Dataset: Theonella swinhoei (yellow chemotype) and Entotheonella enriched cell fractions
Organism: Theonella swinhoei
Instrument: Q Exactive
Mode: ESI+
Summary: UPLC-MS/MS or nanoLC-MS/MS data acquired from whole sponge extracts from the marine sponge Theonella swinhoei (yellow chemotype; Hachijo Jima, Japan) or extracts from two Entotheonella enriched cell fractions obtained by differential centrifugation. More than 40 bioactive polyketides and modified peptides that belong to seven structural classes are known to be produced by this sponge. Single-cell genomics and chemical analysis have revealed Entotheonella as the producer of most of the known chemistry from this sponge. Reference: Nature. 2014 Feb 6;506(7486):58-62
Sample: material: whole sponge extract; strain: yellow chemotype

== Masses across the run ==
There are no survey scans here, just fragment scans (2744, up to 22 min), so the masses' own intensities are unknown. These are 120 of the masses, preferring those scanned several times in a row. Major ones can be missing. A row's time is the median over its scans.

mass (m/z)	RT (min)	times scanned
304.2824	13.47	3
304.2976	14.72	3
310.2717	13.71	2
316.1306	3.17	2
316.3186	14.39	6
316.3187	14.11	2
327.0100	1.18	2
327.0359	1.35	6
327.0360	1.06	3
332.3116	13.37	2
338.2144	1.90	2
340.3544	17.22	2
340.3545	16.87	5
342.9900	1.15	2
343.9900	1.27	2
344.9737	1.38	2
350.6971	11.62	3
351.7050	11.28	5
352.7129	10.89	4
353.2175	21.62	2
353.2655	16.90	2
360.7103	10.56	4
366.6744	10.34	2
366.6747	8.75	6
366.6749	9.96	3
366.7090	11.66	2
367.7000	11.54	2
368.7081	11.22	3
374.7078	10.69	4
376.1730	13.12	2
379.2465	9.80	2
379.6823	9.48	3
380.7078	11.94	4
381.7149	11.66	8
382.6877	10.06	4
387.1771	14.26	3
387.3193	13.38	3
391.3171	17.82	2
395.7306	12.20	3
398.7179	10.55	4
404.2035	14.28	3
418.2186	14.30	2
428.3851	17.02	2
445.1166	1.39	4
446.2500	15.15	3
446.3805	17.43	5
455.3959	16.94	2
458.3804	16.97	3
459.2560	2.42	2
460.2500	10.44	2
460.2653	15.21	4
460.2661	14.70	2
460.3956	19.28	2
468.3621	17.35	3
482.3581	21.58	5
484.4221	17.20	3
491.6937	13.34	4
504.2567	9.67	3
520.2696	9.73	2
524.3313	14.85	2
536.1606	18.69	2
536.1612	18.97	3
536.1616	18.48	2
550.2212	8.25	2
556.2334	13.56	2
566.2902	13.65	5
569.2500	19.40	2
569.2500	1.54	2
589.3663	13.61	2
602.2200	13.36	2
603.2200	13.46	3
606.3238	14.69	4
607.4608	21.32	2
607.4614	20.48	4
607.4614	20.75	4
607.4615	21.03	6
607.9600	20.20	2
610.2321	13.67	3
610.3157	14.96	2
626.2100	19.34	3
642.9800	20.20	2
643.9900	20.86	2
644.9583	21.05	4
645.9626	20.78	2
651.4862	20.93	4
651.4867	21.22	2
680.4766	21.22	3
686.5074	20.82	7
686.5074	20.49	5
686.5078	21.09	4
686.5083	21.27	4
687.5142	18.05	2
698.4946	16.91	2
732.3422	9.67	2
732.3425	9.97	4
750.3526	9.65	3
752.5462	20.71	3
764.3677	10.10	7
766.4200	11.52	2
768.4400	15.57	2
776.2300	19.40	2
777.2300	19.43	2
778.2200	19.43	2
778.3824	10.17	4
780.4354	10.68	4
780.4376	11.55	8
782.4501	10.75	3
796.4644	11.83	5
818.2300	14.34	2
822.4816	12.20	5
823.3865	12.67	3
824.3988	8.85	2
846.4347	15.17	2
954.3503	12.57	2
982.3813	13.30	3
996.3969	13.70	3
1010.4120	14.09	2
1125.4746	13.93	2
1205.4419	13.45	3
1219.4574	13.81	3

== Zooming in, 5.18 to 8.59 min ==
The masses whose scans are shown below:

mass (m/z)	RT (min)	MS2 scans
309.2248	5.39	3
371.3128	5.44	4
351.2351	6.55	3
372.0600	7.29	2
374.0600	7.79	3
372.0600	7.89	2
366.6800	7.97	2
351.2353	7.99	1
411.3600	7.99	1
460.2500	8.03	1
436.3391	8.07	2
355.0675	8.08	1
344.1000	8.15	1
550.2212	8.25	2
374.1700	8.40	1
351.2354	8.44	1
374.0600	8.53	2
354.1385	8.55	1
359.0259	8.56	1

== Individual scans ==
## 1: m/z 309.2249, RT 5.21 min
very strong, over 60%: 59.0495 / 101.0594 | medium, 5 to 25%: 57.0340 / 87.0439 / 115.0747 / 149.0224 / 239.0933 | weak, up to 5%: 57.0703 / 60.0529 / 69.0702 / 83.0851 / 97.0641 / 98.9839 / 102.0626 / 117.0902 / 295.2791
Likely formula C15H32O6 ([M+H]+, ion C15H33O6+).
Assigned peaks: 57.0340 = C3H5O+ | 59.0495 = C3H7O+ | 87.0439 = C4H7O2+ | 101.0594 = C5H9O2+ | 115.0747 = C6H11O2+
Possible structures for C15H32O6 [M+H]+ (probability): 0.08 PPG (5), CC(O)COC(C)COC(C)COC(C)COC(C)CO | 0.04 CC(O)COC(C)COCC(C)OCC(C)OCC(C)O | 0.88 something else

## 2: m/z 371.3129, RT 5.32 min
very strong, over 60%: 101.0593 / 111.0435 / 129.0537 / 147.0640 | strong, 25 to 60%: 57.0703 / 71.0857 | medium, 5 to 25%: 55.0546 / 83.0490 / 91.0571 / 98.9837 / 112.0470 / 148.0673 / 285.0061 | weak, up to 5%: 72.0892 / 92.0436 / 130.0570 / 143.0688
Level 2: Di(2-ethylhexyl) adipate | C22H42O4 | [M+H]+ | CCCCC(CC)COC(=O)CCCCC(=O)OCC(CC)CCCC.
Assigned peaks: 55.0546 = C4H7+ | 57.0703 = C4H9+ (*CCCC) | 71.0857 = C5H11+ | 83.0490 = C5H7O+ | 101.0593 = C5H9O2+ | 111.0435 = C6H7O2+ | 129.0537 = C6H9O3+ | 147.0640 = C6H11O4+

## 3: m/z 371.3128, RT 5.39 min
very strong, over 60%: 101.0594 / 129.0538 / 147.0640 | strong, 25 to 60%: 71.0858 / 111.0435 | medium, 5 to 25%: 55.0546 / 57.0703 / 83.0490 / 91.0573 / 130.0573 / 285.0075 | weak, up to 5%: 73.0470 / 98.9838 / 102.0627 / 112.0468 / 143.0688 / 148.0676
[M+H]+, C22H42O4, CCCCC(CC)COC(=O)CCCCC(=O)OCC(CC)CCCC, Di(2-ethylhexyl) adipate [level 2].
Assigned peaks: 55.0546 = C4H7+ | 57.0703 = C4H9+ (*CCCC) | 71.0858 = C5H11+ | 83.0490 = C5H7O+ | 101.0594 = C5H9O2+ | 111.0435 = C6H7O2+ | 129.0538 = C6H9O3+ | 147.0640 = C6H11O4+

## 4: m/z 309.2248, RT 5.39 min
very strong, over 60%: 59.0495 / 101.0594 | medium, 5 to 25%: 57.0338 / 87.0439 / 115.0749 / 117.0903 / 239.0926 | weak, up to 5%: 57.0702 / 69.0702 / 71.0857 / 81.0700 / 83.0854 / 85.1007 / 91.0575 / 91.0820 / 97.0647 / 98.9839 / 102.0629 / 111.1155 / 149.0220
Likely formula C15H32O6 ([M+H]+, ion C15H33O6+).
Assigned peaks: 57.0338 = C3H5O+ | 59.0495 = C3H7O+ | 87.0439 = C4H7O2+ | 97.0647 = C6H9O+ | 101.0594 = C5H9O2+ | 115.0749 = C6H11O2+ | 117.0903 = C6H13O2+
Possible structures for C15H32O6 [M+H]+ (probability): 0.08 PPG (5), CC(O)COC(C)COC(C)COC(C)COC(C)CO | 0.04 CC(O)COC(C)COCC(C)OCC(C)OCC(C)O | 0.88 something else

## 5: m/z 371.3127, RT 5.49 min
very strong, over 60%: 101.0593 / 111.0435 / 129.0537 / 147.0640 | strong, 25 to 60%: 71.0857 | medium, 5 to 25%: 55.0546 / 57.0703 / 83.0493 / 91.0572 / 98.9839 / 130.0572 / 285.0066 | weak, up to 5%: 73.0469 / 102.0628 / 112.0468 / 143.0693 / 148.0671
Di(2-ethylhexyl) adipate, C22H42O4, [M+H]+, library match (level 2). SMILES O(CC(CC)CCCC)C(=O)CCCCC(=O)OCC(CC)CCCC.
Assigned peaks: 55.0546 = C4H7+ | 57.0703 = C4H9+ (*CCCC) | 71.0857 = C5H11+ | 83.0493 = C5H7O+ | 101.0593 = C5H9O2+ | 111.0435 = C6H7O2+ | 129.0537 = C6H9O3+ | 147.0640 = C6H11O4+

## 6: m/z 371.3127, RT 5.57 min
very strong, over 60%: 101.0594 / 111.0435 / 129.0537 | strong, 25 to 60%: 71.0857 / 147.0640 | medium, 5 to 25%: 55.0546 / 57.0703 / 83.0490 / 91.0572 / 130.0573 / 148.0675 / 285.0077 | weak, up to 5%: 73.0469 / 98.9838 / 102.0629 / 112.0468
[M+H]+, C22H42O4, CCCCC(CC)COC(=O)CCCCC(=O)OCC(CC)CCCC, Di(2-ethylhexyl) adipate [level 2].
Assigned peaks: 55.0546 = C4H7+ | 57.0703 = C4H9+ (*CCCC) | 71.0857 = C5H11+ | 83.0490 = C5H7O+ | 101.0594 = C5H9O2+ | 111.0435 = C6H7O2+ | 129.0537 = C6H9O3+ | 147.0640 = C6H11O4+

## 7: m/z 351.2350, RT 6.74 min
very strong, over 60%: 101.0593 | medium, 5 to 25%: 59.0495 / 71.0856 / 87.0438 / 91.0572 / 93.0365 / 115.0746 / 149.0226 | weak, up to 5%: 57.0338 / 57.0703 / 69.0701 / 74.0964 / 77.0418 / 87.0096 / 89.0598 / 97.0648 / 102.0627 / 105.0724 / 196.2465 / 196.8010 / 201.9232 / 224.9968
Likely formula C17H34O7 ([M+H]+, ion C17H35O7+).
Assigned peaks: 59.0495 = C3H7O+ | 71.0856 = C5H11+ | 87.0438 = C4H7O2+ | 97.0648 = C6H9O+ | 101.0593 = C5H9O2+ | 115.0746 = C6H11O2+

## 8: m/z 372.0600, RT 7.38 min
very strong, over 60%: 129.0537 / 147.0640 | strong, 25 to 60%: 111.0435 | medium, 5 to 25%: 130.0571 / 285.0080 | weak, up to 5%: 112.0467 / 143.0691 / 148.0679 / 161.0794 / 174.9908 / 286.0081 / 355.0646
Small ions: 129.0537 C6H9O3+, 111.0435 C6H7O2+.

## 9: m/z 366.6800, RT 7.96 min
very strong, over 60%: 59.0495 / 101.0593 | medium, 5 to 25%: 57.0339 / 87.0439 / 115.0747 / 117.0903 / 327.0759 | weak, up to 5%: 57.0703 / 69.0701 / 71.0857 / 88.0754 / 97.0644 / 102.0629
Small ions: 117.0903 C6H13O2+, 115.0747 C6H11O2+, 101.0593 C5H9O2+, 87.0439 C4H7O2+, 59.0495 C3H7O+.

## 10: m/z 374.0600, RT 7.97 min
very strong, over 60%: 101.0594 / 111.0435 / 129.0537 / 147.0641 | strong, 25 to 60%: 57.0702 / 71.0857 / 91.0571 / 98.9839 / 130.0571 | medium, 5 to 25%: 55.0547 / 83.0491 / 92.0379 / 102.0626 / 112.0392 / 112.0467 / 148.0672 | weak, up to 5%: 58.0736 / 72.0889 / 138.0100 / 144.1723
Formula candidates: C14H17NO9P+ 0.37. Small ions: 129.0537 C6H9O3+, 112.0392 C5H6NO2+, 111.0435 C6H7O2+, 101.0594 C5H9O2+, 83.0491 C5H7O+, 71.0857 C5H11+, 57.0702 C4H9+.

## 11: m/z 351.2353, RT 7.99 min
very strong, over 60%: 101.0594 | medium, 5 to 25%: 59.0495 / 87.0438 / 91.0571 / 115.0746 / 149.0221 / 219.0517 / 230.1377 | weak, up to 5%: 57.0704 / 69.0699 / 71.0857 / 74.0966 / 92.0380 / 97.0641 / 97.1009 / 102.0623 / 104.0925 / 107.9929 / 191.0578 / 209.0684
Likely formula C17H34O7 ([M+H]+, ion C17H35O7+).
Assigned peaks: 59.0495 = C3H7O+ | 87.0438 = C4H7O2+ | 101.0594 = C5H9O2+ | 115.0746 = C6H11O2+

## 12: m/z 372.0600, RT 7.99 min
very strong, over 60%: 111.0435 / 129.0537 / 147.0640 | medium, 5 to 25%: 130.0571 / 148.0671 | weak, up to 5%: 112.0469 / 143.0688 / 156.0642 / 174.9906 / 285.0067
Formula candidates: C15H15N3NaO5S+ 0.09. Small ions: 129.0537 C6H9O3+, 111.0435 C6H7O2+.

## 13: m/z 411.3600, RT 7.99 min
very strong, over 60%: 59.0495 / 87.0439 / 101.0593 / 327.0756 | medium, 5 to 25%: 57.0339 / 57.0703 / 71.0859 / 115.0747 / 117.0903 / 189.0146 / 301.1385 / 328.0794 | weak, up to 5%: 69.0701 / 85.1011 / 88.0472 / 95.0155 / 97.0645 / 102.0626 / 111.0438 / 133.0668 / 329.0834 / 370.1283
Small ions: 117.0903 C6H13O2+, 115.0747 C6H11O2+, 101.0593 C5H9O2+, 87.0439 C4H7O2+, 59.0495 C3H7O+.

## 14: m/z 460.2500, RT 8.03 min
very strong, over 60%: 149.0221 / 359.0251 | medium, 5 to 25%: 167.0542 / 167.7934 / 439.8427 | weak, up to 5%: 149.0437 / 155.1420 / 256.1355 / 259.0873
Reads as siloxane background ion.

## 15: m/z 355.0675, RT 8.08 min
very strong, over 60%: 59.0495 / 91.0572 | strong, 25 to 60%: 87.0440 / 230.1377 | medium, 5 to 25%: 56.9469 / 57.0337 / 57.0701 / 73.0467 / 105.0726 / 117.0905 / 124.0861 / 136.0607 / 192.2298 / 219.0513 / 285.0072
Small ions: 136.0607 C5H6N5+, 124.0861 C6H10N3+, 117.0905 C6H13O2+, 87.0440 C4H7O2+, 59.0495 C3H7O+, 57.0701 C4H9+, 57.0337 C3H5O+.

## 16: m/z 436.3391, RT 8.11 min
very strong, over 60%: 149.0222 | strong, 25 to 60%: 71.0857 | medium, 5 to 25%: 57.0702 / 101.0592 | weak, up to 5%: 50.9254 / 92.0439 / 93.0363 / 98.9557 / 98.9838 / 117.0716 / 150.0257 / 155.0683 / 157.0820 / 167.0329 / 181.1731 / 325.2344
Likely formula C26H42O4 ([M+NH4]+, ion C26H46NO4+). Likely class: Benzene and substituted derivatives.
Assigned peaks: 57.0702 = C4H9+ | 71.0857 = C5H11+ | 101.0592 = C5H9O2+ | 149.0222 = C8H5O3+
Possible structures for C26H42O4 [M+NH4]+ (probability): 0.11 Dinonyl phthalate, CCCCCCCCCOC(=O)c1ccccc1C(=O)OCCCCCCCCC | 0.05 Octyl decyl phthalate, CCCCCCCCCCOC(=O)c1ccccc1C(=O)OCCCCCCCC | 0.04 1-O-heptyl 2-O-undecyl benzene-1,2-dicarboxylate, CCCCCCCCCCCOC(=O)c1ccccc1C(=O)OCCCCCCC | 0.03 bis(2-ethylheptyl) benzene-1,2-dicarboxylate, CCCCCC(CC)COC(=O)c1ccccc1C(=O)OCC(CC)CCCCC | 0.77 something else

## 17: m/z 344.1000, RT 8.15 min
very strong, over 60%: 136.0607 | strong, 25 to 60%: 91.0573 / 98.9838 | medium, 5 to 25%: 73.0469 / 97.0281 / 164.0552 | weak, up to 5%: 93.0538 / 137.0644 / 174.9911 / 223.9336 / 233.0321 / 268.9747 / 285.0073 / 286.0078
Formula candidates: C12H18N5O5S+ 0.38. Small ions: 136.0607 C5H6N5+, 97.0281 C5H5O2+.

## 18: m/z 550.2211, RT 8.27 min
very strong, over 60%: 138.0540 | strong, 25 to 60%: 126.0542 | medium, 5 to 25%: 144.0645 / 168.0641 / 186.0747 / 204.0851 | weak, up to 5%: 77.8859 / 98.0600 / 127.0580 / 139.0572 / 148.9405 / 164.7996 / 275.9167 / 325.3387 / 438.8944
The ion is C22H36N3O13+.
Assigned peaks: 126.0542 = C6H8NO2+ | 138.0540 = C7H8NO2+ | 144.0645 = C6H10NO3+ | 168.0641 = C8H10NO3+ | 186.0747 = C8H12NO4+ | 204.0851 = C8H14NO5+

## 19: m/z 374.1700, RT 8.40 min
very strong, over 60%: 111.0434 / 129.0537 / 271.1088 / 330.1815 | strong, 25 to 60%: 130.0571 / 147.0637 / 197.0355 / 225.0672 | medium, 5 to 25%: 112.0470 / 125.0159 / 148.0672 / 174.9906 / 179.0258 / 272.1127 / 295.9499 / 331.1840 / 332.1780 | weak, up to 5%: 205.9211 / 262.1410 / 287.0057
Precursor loses CO2 to 330.1815. Small ions: 129.0537 C6H9O3+, 111.0434 C6H7O2+.

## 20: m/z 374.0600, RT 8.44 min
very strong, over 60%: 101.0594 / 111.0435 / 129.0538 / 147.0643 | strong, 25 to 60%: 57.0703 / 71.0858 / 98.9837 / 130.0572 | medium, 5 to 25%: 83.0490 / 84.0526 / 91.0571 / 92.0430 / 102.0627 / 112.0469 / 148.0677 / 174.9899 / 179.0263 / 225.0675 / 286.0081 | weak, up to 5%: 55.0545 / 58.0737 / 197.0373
Small ions: 129.0538 C6H9O3+, 111.0435 C6H7O2+, 101.0594 C5H9O2+, 83.0490 C5H7O+, 71.0858 C5H11+.

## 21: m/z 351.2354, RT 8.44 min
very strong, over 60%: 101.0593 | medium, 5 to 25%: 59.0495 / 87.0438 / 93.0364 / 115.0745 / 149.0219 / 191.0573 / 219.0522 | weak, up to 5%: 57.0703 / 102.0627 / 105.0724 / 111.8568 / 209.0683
Likely formula C17H34O7 ([M+H]+, ion C17H35O7+).
Assigned peaks: 59.0495 = C3H7O+ | 87.0438 = C4H7O2+ | 101.0593 = C5H9O2+ | 115.0745 = C6H11O2+

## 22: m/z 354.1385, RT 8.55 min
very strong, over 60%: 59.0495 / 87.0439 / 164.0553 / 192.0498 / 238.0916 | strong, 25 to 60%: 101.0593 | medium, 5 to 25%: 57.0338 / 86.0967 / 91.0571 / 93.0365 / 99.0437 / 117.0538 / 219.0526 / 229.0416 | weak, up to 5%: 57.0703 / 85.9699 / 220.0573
Best ion formula, uncertain: C14H20N5O6+.
Assigned peaks: 57.0338 = C3H5O+ | 57.0703 = C4H9+ | 59.0495 = C3H7O+ | 86.0967 = C5H12N+ | 87.0439 = C4H7O2+ | 99.0437 = C5H7O2+ | 101.0593 = C5H9O2+ | 117.0538 = C5H9O3+ | 238.0916 = C9H12N5O3+
Possible structures for C14H19N5O6 [M+H]+ (probability): 0.18 CCOC(=O)COc1nc(N)nc2c1ncn2C1CC(O)C(CO)O1 (in silico) | 0.82 something else

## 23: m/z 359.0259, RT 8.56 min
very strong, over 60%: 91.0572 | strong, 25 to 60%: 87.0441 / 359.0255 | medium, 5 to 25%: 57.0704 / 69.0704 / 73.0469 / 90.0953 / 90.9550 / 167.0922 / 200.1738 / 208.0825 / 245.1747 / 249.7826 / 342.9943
Small ions: 87.0441 C4H7O2+.

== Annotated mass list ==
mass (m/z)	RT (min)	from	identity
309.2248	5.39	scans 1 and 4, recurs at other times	probably C15H32O6 [M+H]+ (perhaps background, or a peak's tail)
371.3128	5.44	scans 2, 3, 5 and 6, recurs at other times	putatively Di(2-ethylhexyl) adipate, C22H42O4 [M+H]+, usually a lab contaminant (perhaps background, or a peak's tail)
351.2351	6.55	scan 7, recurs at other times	probably C17H34O7 [M+H]+ (perhaps background, or a peak's tail)
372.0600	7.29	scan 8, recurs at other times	unknown (perhaps background, or a peak's tail)
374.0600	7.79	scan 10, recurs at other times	unknown (perhaps background, or a peak's tail)
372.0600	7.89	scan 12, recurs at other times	unknown (perhaps background, or a peak's tail)
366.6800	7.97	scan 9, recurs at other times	unknown (perhaps background, or a peak's tail)
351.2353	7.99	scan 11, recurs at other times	probably C17H34O7 [M+H]+ (perhaps background, or a peak's tail)
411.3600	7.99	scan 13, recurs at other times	unknown (perhaps background, or a peak's tail)
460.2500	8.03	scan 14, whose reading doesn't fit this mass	unknown
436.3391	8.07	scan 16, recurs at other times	probably C26H42O4 [M+NH4]+ (perhaps background, or a peak's tail)
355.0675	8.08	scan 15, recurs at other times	unknown (perhaps background, or a peak's tail)
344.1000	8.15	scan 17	unknown
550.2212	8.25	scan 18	C22H36N3O13+
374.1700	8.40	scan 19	unknown
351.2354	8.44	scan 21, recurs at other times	probably C17H34O7 [M+H]+ (perhaps background, or a peak's tail)
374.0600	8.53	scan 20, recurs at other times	unknown (perhaps background, or a peak's tail)
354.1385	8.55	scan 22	tentatively C14H20N5O6+
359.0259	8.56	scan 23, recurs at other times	unknown (perhaps background, or a peak's tail)